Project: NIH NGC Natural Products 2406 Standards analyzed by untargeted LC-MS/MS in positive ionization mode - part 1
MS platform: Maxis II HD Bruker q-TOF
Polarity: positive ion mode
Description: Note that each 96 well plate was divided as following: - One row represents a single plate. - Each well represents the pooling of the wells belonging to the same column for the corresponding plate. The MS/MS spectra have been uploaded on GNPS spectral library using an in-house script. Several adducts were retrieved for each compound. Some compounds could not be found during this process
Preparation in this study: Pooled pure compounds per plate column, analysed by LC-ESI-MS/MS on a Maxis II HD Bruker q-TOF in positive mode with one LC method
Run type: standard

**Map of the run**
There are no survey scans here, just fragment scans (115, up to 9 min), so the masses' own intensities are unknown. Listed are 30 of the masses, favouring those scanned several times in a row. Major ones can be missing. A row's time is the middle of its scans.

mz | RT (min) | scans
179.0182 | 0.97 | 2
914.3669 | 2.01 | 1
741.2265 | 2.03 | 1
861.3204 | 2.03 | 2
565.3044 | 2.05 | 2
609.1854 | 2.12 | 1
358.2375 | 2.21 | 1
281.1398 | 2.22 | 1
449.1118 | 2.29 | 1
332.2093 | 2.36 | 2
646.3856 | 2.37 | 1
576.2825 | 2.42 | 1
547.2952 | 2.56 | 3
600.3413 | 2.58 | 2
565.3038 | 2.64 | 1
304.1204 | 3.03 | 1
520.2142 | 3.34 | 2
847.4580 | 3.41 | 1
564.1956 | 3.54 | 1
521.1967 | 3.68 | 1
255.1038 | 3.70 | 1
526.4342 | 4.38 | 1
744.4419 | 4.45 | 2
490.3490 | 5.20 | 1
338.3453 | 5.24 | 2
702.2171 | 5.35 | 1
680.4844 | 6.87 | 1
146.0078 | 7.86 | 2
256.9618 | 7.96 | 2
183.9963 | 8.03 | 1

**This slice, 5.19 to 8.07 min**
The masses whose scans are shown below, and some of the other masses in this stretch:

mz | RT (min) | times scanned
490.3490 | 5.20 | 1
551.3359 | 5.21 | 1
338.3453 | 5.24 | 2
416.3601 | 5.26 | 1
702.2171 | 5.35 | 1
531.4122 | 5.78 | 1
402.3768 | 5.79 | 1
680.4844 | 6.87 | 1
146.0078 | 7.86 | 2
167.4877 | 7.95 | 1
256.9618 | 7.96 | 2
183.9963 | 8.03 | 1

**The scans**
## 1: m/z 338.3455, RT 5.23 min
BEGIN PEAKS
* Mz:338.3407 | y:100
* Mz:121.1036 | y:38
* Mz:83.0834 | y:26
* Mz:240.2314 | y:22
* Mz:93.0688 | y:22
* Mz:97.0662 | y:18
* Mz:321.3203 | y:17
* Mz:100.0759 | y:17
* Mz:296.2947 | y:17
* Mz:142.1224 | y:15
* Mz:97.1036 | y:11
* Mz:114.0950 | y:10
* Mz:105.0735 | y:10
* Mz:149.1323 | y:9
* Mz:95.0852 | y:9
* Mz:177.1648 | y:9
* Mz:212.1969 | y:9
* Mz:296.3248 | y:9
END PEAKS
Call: Best ion formula, uncertain: C22H44NO+. A better scan would help confirm this.
Annotated peaks:
  338.3407 = C22H44NO+ (precursor)
  296.2947 = C19H38NO+ loss of C3H6
  240.2314 = C15H30NO+ loss of C7H14
  177.1648 = C13H21+
  149.1323 = C11H17+
  142.1224 = C8H16NO+ loss of C14H28
  100.0759 = C5H10NO+
  97.0662 = C6H9O+
  95.0852 = C7H11+
  93.0688 = C7H9+

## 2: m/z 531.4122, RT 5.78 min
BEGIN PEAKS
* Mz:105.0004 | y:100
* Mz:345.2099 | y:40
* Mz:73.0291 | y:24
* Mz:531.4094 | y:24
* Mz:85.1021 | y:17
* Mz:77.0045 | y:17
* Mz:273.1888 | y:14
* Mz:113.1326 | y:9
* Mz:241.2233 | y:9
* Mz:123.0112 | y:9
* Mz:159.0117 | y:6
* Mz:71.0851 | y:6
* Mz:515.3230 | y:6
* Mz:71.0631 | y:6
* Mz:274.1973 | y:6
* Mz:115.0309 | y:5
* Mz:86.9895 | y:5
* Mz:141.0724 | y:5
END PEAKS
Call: Ion C30H59O5S+, likely [M+H]+ of C30H58O5S; structure open.
Chance of each structure for C30H58O5S [M+H]+:
  Didodecyl 3,3'-sulphinylbispropionate, CCCCCCCCCCCCOC(=O)CC[S+]([O-])CCC(=O)OCCCCCCCCCCCC (0.44)
  CCCCCCCCCCCCOC(=O)CCSCCC(=O)OCCCCCCC(O)CCCCC (0.04)
  CCCCCCCCCCCCOC(=O)CCSCC(O)C(=O)OCCCCCCCCCCCC (0.03)
  CCCCCCCCCCCCOC(=O)CCSCCC(=O)OCCCCCCCCCCCCO (in silico) (0.03)
  none of these (0.46)
Annotated peaks:
  531.4094 = C30H59O5S+ (precursor)
  345.2099 = C18H33O4S+ loss of C12H26O
  273.1888 = C15H29O2S+
  159.0117 = C6H7O3S+
  141.0724 = C8H13S+
  123.0112 = C3H7O3S+
  113.1326 = C8H17+
  105.0004 = C3H5O2S+
  86.9895 = C3H3OS+
  85.1021 = C6H13+
  77.0045 = C2H5OS+
  73.0291 = C3H5O2+
  71.0851 = C5H11+

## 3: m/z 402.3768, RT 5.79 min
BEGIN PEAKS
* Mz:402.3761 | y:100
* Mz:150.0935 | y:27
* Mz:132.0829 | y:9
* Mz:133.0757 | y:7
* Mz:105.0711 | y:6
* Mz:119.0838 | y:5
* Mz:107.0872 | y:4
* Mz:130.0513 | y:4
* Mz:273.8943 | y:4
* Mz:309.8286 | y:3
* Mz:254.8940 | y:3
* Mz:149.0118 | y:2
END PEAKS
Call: Best ion formula, uncertain: C27H48NO+. A better scan would help confirm this.

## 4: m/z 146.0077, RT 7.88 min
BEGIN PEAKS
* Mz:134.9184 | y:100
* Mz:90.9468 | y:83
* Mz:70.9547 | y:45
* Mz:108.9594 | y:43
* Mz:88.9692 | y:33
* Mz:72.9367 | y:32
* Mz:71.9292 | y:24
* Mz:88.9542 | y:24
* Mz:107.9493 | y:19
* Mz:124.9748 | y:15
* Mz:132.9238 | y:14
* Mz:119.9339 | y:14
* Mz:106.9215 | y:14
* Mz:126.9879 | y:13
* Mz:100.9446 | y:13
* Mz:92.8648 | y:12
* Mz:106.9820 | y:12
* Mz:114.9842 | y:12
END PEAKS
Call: Reads as inorganic or metal-containing ion. A better scan would help confirm this.

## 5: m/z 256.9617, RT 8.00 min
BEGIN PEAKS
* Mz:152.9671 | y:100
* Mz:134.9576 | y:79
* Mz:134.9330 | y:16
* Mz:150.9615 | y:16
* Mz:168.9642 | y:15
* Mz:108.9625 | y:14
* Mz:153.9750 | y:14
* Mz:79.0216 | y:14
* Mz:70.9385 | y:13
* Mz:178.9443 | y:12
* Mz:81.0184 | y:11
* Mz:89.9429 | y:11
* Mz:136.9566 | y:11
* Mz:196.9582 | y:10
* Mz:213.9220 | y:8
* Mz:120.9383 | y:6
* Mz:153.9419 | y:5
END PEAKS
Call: Reads as inorganic or metal-containing ion. A better scan would help confirm this.

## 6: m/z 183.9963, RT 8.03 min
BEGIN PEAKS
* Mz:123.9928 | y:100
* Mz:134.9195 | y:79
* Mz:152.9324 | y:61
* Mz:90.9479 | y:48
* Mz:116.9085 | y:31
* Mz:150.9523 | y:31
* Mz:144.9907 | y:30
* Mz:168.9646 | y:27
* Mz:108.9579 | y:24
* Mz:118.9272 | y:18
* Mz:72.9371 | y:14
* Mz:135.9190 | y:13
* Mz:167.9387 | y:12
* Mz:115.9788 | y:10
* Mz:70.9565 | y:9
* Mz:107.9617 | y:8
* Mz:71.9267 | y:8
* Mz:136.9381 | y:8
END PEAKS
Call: Reads as inorganic or metal-containing ion.

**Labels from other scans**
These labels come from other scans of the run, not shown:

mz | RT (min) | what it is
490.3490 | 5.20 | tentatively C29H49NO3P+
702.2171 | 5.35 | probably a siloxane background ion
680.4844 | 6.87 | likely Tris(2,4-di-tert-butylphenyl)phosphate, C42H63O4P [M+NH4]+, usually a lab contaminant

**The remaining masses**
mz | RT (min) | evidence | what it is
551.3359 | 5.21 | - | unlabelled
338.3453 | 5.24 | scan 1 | tentatively C22H44NO+
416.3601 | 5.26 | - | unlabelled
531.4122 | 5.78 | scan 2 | probably C30H58O5S [M+H]+
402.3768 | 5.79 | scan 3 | tentatively C27H48NO+
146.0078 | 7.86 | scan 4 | probably an inorganic or metal-containing ion
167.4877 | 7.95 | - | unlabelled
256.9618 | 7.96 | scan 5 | probably an inorganic or metal-containing ion
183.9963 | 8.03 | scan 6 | probably an inorganic or metal-containing ion